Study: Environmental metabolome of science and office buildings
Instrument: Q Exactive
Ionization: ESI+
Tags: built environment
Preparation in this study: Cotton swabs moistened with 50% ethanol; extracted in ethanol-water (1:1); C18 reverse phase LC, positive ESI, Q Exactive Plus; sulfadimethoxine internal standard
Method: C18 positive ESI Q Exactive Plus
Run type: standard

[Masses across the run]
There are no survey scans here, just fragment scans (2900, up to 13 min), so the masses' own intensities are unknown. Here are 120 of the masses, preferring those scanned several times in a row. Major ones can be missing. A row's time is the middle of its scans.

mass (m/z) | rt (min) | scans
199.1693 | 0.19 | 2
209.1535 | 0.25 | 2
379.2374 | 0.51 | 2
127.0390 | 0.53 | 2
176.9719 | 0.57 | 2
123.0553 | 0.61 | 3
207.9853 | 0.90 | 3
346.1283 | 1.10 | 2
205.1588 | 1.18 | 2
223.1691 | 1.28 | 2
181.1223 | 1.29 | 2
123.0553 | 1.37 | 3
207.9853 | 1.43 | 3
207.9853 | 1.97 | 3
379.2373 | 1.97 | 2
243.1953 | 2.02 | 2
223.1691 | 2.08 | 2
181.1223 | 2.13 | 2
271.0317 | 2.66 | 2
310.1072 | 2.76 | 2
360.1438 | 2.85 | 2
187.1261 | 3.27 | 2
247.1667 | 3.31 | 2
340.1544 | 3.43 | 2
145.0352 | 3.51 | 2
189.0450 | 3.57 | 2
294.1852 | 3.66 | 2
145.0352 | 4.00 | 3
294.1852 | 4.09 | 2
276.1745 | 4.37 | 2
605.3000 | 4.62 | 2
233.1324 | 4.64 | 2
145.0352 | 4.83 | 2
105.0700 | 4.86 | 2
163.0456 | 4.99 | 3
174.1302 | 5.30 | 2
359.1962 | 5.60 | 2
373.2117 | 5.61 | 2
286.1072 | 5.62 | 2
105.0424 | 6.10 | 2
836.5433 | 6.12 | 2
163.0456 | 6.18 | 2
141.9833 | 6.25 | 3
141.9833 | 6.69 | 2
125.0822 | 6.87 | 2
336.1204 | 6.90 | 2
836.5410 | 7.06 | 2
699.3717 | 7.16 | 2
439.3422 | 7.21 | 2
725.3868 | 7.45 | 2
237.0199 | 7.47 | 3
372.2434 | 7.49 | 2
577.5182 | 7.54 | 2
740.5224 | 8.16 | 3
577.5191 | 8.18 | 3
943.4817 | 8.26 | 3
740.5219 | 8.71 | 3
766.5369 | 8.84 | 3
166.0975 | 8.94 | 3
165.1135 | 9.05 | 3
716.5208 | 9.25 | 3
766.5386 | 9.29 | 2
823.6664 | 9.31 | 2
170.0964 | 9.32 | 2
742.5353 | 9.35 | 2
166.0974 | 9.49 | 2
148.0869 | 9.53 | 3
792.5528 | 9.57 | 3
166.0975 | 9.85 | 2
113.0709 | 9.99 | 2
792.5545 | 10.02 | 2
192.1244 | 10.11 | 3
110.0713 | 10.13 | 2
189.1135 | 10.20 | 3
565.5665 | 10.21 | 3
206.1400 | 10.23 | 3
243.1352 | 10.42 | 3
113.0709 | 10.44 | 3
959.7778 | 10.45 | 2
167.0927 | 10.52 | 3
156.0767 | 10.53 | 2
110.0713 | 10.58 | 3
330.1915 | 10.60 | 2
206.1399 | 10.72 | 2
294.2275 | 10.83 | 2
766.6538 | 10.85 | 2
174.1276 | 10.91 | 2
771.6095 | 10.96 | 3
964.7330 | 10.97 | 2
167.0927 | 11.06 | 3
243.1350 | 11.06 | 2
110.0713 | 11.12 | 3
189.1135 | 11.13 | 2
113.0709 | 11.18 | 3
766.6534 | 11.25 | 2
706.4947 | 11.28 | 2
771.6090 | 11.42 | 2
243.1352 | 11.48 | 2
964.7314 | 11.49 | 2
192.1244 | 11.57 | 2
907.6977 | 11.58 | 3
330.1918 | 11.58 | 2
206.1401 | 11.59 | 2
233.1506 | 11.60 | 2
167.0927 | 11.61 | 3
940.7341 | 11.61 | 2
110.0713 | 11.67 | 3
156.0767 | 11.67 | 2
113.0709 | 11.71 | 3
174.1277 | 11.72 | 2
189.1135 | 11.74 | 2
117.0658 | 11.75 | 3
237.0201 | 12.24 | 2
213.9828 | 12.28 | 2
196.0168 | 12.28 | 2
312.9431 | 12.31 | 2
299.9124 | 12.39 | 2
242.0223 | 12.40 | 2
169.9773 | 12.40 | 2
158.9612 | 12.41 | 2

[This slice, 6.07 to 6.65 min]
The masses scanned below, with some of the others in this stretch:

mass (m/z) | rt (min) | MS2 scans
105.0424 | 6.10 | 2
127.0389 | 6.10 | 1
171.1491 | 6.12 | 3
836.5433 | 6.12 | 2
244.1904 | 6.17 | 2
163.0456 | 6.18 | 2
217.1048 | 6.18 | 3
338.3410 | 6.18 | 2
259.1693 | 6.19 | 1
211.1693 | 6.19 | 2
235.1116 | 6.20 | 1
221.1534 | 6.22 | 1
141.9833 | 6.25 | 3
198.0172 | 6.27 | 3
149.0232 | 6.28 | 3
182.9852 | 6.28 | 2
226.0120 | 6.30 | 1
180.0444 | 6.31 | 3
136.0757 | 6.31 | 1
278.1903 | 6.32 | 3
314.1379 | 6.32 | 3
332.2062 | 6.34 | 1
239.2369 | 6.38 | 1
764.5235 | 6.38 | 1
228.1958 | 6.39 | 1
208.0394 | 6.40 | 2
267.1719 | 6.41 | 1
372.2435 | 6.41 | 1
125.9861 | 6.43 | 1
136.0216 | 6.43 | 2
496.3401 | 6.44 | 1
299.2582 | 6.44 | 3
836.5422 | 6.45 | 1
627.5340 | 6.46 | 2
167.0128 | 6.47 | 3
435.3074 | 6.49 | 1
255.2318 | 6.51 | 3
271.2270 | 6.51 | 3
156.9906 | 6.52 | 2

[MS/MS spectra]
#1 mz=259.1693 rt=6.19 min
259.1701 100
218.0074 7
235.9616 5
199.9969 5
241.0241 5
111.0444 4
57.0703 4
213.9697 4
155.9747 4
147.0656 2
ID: Small ions: 111.0444 C6H7O2+, 57.0703 C4H9+.

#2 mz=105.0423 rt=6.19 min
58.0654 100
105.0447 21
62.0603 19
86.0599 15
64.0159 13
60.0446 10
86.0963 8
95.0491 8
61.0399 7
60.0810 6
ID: Small ions: 60.0446 C2H6NO+.

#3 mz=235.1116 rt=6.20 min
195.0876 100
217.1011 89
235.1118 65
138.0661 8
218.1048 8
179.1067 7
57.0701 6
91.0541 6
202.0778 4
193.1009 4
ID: The ion is C17H15O+. This scan alone may not settle the call.

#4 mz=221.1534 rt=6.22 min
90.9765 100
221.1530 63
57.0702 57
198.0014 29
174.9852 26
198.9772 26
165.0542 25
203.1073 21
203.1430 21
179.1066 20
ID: Ion C14H21O2+, likely [M+H]+ of C14H20O2; structure open.

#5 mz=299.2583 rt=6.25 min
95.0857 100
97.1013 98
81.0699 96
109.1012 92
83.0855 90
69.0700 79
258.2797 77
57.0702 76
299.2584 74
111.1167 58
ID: The ion is C18H35O3+. Confidence 1.00.
Peak assignments:
299.2584 precursor
111.1167 C8H15+
109.1012 C8H13+
97.1013 C7H13+
95.0857 C7H11+
83.0855 C6H11+
81.0699 C6H9+
69.0700 C5H9+
57.0702 C4H9+

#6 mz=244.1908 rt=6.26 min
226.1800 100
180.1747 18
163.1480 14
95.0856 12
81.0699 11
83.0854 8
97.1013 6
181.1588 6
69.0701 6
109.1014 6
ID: Ion C13H26NO3+, likely [M+H]+ of C13H25NO3; structure open. Confidence 0.97.
Ranked candidates for C13H25NO3 [M+H]+:
13-amino-13-oxotridecanoic acid, NC(=O)CCCCCCCCCCCC(=O)O (in silico), p=0.21
something else, p=0.79
Peak assignments:
226.1800 C13H24NO2+ (H2O lost)
181.1588 C12H21O+ (CH5NO2 lost)
180.1747 C12H22N+ (CH2O2 + H2O lost)
163.1480 C12H19+
109.1014 C8H13+
97.1013 C7H13+
95.0856 C7H11+
83.0854 C6H11+
81.0699 C6H9+
69.0701 C5H9+

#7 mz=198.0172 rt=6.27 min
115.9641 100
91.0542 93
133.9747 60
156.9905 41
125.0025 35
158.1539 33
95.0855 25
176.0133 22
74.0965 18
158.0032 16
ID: No annotation.

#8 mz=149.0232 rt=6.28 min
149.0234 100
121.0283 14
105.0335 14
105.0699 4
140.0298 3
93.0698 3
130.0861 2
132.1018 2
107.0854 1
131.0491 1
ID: The ion is C8H5O3+. Confidence 1.00.
Peak assignments:
149.0234 precursor
121.0283 C7H5O2+ (CO lost)
105.0335 C7H5O+ (CO2 lost)

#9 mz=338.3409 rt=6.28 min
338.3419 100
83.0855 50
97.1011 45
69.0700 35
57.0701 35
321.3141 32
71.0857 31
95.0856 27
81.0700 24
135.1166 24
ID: Lipid FA 22:1 amide (C22H43NO, [M+H]+), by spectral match.
Peak assignments:
338.3419 precursor
135.1166 C10H15+
97.1011 C7H13+
95.0856 C7H11+
83.0855 C6H11+
81.0700 C6H9+
71.0857 C5H11+
69.0700 C5H9+
57.0701 C4H9+

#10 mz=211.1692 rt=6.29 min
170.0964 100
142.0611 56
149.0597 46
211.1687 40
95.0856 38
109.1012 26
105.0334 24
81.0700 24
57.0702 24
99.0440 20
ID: Ion C13H23O2+, likely [M+H]+ of C13H22O2; structure open. Confidence 0.81.
Peak assignments:
211.1687 precursor
109.1012 C8H13+
99.0440 C5H7O2+
95.0856 C7H11+
81.0700 C6H9+
57.0702 C4H9+

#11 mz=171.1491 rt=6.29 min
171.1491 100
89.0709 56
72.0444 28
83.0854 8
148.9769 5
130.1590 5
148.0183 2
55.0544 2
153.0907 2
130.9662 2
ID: Ion C9H19N2O+, likely [M+H]+ of C9H18N2O; structure open. Confidence 0.91.
Ranked candidates for C9H18N2O [M+H]+:
3-Cyclohexyl-1,1-dimethylurea, CN(C)C(=O)NC1CCCCC1, p=0.49
something else, p=0.51
Peak assignments:
171.1491 precursor
89.0709 C3H9N2O+ (C6H10 lost)
83.0854 C6H11+ (C3H8N2O lost)
72.0444 C3H6NO+ (C6H13N lost)

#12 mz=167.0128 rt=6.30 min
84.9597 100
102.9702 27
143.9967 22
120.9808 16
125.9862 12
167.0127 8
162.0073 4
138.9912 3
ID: Likely inorganic or metal-containing ion. Confidence 0.80.

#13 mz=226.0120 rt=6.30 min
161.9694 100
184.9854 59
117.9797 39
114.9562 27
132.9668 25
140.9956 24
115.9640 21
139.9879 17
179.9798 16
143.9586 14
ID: Likely inorganic or metal-containing ion. Confidence 0.80.

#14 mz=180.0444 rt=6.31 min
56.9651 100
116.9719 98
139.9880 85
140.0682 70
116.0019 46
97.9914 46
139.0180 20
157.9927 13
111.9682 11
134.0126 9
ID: Unassigned.

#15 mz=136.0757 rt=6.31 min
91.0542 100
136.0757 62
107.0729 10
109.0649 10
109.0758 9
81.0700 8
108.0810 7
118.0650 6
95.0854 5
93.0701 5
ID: The ion is C8H10NO+. Confidence 1.00.
Peak assignments:
136.0757 precursor
118.0650 C8H8N+ (H2O lost)
109.0649 C7H9O+ (HCN lost)
108.0810 C7H10N+ (CO lost)
107.0729 C7H9N+•
93.0701 C7H9+ (HNCO lost)
91.0542 C7H7+ (CH3NO lost)
81.0700 C6H9+ (C2HNO lost)

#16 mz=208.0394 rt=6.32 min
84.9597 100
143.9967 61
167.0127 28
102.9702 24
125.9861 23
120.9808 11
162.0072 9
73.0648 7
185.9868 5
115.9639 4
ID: Probably not a sample metabolite as such: calcium adduct ion, CaC7H10N3O2+. Confidence 0.63.

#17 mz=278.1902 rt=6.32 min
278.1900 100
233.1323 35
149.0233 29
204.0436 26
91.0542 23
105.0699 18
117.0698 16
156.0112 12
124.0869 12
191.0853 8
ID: The ion is C20H24N+. Confidence 1.00. Likely class: Dibenzocycloheptenes.
Peak assignments:
278.1900 precursor
233.1323 C18H17+ (C2H7N lost)
191.0853 C15H11+ (C5H13N lost)
117.0698 C9H9+
105.0699 C8H9+
91.0542 C7H7+

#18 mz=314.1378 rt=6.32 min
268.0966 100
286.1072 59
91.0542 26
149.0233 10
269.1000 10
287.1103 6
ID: Tentatively Coumarin 314, CCOC(=O)c1cc2cc3c4c(c2oc1=O)CCCN4CCC3 (C18H19NO4, [M+H]+). Confidence 0.50.
Ranked candidates for C18H19NO4 [M+H]+:
Coumarin 314, CCOC(=O)c1cc2cc3c4c(c2oc1=O)CCCN4CCC3, p=0.50
something else, p=0.50
Peak assignments:
286.1072 C16H16NO4+ (C2H4 lost)
268.0966 C16H14NO3+ (C2H6O lost)
149.0233 C8H5O3+
91.0542 C7H7+

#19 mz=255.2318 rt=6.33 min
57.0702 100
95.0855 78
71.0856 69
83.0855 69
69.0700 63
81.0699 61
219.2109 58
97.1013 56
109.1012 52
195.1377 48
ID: The ion is C16H31O2+. Confidence 1.00. Likely class: Fatty Acyls.
Peak assignments:
219.2109 C16H27+ (2 H2O lost)
109.1012 C8H13+
97.1013 C7H13+
95.0855 C7H11+
83.0855 C6H11+
81.0699 C6H9+
71.0856 C5H11+
69.0700 C5H9+
57.0702 C4H9+

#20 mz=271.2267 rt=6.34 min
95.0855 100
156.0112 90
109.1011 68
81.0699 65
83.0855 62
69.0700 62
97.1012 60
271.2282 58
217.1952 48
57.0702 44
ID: The ion is C16H31O3+. Confidence 0.98.
Peak assignments:
271.2282 precursor
217.1952 C16H25+ (3 H2O lost)
109.1011 C8H13+
97.1012 C7H13+
95.0855 C7H11+
83.0855 C6H11+
81.0699 C6H9+
69.0700 C5H9+
57.0702 C4H9+

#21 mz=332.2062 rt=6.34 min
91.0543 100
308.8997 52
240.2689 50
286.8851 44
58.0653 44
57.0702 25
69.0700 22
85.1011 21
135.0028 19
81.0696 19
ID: Small ions: 91.0543 C7H7+, 85.1011 C6H13+, 81.0696 C6H9+, 69.0700 C5H9+, 58.0653 C3H8N+, 57.0702 C4H9+. Often a marker: 91.0543 (benzyl or tropylium); isomers are possible.

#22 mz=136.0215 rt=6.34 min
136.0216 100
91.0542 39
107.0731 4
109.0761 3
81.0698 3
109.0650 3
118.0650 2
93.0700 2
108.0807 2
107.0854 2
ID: Ion formula probably C7H6NS+. This spectrum alone may not be enough to confirm it.

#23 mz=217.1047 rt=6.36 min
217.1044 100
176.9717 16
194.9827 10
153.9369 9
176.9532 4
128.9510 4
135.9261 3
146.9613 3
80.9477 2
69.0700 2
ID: Ion formula probably C8H18NaO5+. This spectrum alone may not be enough to confirm it.

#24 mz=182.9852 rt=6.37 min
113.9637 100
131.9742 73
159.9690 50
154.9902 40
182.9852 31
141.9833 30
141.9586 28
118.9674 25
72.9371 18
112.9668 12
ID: Likely inorganic or metal-containing ion. Confidence 0.80.

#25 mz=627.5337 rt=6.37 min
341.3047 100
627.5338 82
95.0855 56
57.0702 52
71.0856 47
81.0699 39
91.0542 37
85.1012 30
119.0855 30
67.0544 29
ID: Ion formula probably C41H71O4+. Confidence 0.51.
Peak assignments:
627.5338 precursor
341.3047 C21H41O3+
119.0855 C9H11+
95.0855 C7H11+
91.0542 C7H7+
85.1012 C6H13+
81.0699 C6H9+
71.0856 C5H11+
67.0544 C5H7+
57.0702 C4H9+

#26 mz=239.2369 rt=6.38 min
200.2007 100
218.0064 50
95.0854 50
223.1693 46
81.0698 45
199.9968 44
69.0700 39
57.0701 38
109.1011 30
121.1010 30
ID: The ion is C16H31O+. Confidence 0.91.
Ranked candidates for C16H30O [M+H]+:
hexadec-9-en-2-one, CCCCCCC=CCCCCCCC(C)=O, p=0.07
Hexadec-8-en-2-one, CCCCCCCC=CCCCCCC(C)=O, p=0.06
Muscone, CC1CCCCCCCCCCCCC(=O)C1, p=0.05
Hexadec-10-en-2-one, CCCCCC=CCCCCCCCC(C)=O, p=0.05
Hexadec-12-en-2-one, CCCC=CCCCCCCCCCC(C)=O, p=0.04
something else, p=0.73
Peak assignments:
121.1010 C9H13+
109.1011 C8H13+
95.0854 C7H11+
81.0698 C6H9+
69.0700 C5H9+
57.0701 C4H9+

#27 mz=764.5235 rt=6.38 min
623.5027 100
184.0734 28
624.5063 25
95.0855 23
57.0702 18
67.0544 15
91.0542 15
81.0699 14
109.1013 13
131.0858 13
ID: The ion is C43H75NO8P+. Confidence 0.95.
Peak assignments:
623.5027 C41H67O4+
184.0734 C5H15NO4P+
131.0858 C10H11+
109.1013 C8H13+
95.0855 C7H11+
91.0542 C7H7+
81.0699 C6H9+
67.0544 C5H7+
57.0702 C4H9+

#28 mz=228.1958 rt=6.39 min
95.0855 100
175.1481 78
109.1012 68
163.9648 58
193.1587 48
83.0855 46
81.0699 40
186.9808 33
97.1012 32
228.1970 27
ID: The ion is C13H26NO2+. Confidence 0.99.
Peak assignments:
228.1970 precursor
193.1587 C13H21O+ (H2O + NH3 lost)
175.1481 C13H19+ (2 H2O + NH3 lost)
109.1012 C8H13+
97.1012 C7H13+
95.0855 C7H11+
83.0855 C6H11+
81.0699 C6H9+

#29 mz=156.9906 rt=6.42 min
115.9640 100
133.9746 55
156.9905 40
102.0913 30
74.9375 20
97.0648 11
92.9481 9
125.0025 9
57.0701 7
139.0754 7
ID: No annotation.

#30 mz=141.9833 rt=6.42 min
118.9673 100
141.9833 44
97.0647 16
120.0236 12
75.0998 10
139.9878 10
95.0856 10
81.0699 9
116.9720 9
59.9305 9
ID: Probably not a sample metabolite as such: chromium adduct ion, CrC2H6N2O2+. This scan alone may not settle the call. Confidence 0.80.

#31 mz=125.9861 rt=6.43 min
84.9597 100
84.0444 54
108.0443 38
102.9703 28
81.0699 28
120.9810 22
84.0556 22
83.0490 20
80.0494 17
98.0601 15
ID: Unassigned.

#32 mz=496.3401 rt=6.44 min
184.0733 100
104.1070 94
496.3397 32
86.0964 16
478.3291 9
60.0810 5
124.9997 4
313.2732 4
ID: Level 3: LPC 16:0 | C24H50NO7P | [M+H]+.
Peak assignments:
496.3397 precursor
478.3291 C24H49NO6P+ (H2O lost)
184.0733 C5H15NO4P+
124.9997 C2H6O4P+
104.1070 C5H14NO+
86.0964 C5H12N+
60.0810 C3H10N+

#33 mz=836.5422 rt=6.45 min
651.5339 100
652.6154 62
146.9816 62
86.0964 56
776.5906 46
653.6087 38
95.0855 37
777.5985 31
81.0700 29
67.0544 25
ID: Ion formula probably C46H79NO10P+. Confidence 0.53.
Peak assignments:
653.6087 C44H79NO2+•
95.0855 C7H11+
86.0964 C5H12N+
81.0700 C6H9+
67.0544 C5H7+

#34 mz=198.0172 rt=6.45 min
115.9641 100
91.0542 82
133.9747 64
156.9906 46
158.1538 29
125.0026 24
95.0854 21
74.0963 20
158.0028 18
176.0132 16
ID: Unknown.

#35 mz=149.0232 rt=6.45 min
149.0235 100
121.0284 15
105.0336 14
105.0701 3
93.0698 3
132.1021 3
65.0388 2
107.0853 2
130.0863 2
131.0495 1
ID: The ion is C8H5O3+. Confidence 1.00.
Peak assignments:
149.0235 precursor
121.0284 C7H5O2+ (CO lost)
105.0336 C7H5O+ (CO2 lost)
65.0388 C5H5+ (C3O3 lost)

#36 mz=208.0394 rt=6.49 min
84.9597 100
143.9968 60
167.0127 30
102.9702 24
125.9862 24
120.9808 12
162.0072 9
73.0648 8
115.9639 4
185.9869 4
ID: Probably not a sample metabolite as such: calcium adduct ion, CaC7H10N3O2+. Confidence 0.80.

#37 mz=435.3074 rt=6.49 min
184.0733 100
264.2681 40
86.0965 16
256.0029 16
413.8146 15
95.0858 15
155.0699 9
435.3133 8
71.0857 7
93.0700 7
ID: Small ions: 155.0699 C8H11O3+, 95.0858 C7H11+, 93.0700 C7H9+, 86.0965 C5H12N+, 71.0857 C5H11+.

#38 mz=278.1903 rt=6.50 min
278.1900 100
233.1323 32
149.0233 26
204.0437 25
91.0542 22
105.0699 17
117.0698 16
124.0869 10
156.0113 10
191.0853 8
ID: The ion is C20H24N+. Confidence 1.00.
Peak assignments:
278.1900 precursor
233.1323 C18H17+ (C2H7N lost)
191.0853 C15H11+ (C5H13N lost)
117.0698 C9H9+
105.0699 C8H9+
91.0542 C7H7+

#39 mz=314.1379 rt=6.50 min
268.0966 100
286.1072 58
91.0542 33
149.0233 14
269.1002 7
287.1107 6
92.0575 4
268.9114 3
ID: Tentatively Coumarin 314, CCOC(=O)c1cc2cc3c4c(c2oc1=O)CCCN4CCC3 (C18H19NO4, [M+H]+). Confidence 0.50.
Ranked candidates for C18H19NO4 [M+H]+:
Coumarin 314, CCOC(=O)c1cc2cc3c4c(c2oc1=O)CCCN4CCC3, p=0.50
something else, p=0.50
Peak assignments:
286.1072 C16H16NO4+ (C2H4 lost)
268.0966 C16H14NO3+ (C2H6O lost)
149.0233 C8H5O3+
91.0542 C7H7+

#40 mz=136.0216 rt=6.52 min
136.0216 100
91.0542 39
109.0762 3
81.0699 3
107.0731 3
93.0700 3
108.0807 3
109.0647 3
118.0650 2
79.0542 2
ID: Ion formula probably C7H6NS+. This spectrum alone may not be enough to confirm it.

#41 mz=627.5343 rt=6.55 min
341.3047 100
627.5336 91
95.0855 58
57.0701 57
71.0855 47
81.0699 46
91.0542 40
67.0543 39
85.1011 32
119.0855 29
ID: Ion formula probably C41H71O4+. Confidence 0.51.
Peak assignments:
627.5336 precursor
341.3047 C21H41O3+
119.0855 C9H11+
95.0855 C7H11+
91.0542 C7H7+
85.1011 C6H13+
81.0699 C6H9+
71.0855 C5H11+
67.0543 C5H7+
57.0701 C4H9+

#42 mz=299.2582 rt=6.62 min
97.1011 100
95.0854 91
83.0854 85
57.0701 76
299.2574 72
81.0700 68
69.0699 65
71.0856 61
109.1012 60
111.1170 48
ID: Ion C18H35O3+, likely [M+H]+ of C18H34O3; structure open. Confidence 0.81.
Peak assignments:
299.2574 precursor
111.1170 C8H15+
109.1012 C8H13+
97.1011 C7H13+
95.0854 C7H11+
83.0854 C6H11+
81.0700 C6H9+
71.0856 C5H11+
69.0699 C5H9+
57.0701 C4H9+

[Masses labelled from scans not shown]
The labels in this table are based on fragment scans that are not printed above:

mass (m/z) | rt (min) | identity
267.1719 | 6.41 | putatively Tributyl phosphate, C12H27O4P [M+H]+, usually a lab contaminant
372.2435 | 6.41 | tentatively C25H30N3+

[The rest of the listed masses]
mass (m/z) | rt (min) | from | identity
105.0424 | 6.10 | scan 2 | no label
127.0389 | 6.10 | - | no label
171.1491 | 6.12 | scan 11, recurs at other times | probably C9H18N2O [M+H]+ (perhaps background, or a peak's tail)
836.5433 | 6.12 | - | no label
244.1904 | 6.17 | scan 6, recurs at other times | probably C13H25NO3 [M+H]+ (perhaps background, or a peak's tail)
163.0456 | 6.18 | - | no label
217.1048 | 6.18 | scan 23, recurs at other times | tentatively C8H18NaO5+ (perhaps background, or a peak's tail)
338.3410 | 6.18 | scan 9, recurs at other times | putatively FA 22:1 amide, C22H43NO [M+H]+, usually a lab contaminant (perhaps background, or a peak's tail)
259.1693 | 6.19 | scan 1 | no label
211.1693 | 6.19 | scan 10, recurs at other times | probably C13H22O2 [M+H]+ (perhaps background, or a peak's tail)
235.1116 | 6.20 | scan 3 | probably C17H15O+
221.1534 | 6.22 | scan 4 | probably C14H20O2 [M+H]+
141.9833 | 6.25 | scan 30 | probably a chromium adduct ion
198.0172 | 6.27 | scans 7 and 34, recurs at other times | no label (perhaps background, or a peak's tail)
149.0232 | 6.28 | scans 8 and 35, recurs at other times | C8H5O3+ (perhaps background, or a peak's tail)
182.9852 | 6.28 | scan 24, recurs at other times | probably an inorganic or metal-containing ion (perhaps background, or a peak's tail)
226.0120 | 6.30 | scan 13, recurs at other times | probably an inorganic or metal-containing ion (perhaps background, or a peak's tail)
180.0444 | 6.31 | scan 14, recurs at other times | no label (perhaps background, or a peak's tail)
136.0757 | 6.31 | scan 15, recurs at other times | C8H10NO+ (perhaps background, or a peak's tail)
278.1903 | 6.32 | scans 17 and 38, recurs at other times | C20H24N+ (perhaps background, or a peak's tail)
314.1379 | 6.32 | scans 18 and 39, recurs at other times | tentatively Coumarin 314, C18H19NO4 [M+H]+, usually a lab contaminant (perhaps background, or a peak's tail)
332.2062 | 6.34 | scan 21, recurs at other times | no label (perhaps background, or a peak's tail)
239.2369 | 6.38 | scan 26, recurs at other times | C16H31O+ (perhaps background, or a peak's tail)
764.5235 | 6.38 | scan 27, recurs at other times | C43H75NO8P+ (perhaps background, or a peak's tail)
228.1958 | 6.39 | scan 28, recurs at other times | C13H26NO2+ (perhaps background, or a peak's tail)
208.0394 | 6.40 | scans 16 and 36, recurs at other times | probably a calcium adduct ion (perhaps background, or a peak's tail)
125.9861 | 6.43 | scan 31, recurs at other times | no label (perhaps background, or a peak's tail)
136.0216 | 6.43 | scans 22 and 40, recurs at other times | tentatively C7H6NS+ (perhaps background, or a peak's tail)
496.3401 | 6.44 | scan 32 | LPC 16:0, C24H50NO7P [M+H]+
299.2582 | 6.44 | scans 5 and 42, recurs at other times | probably C18H34O3 [M+H]+ (perhaps background, or a peak's tail)
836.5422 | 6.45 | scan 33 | tentatively C46H79NO10P+
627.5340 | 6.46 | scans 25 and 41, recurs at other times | tentatively C41H71O4+ (perhaps background, or a peak's tail)
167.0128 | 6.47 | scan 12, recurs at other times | probably an inorganic or metal-containing ion (perhaps background, or a peak's tail)
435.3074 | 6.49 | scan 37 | no label
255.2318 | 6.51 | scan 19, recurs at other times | C16H31O2+ (perhaps background, or a peak's tail)
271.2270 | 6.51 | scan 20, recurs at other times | C16H31O3+ (perhaps background, or a peak's tail)
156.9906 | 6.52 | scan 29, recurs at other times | no label (perhaps background, or a peak's tail)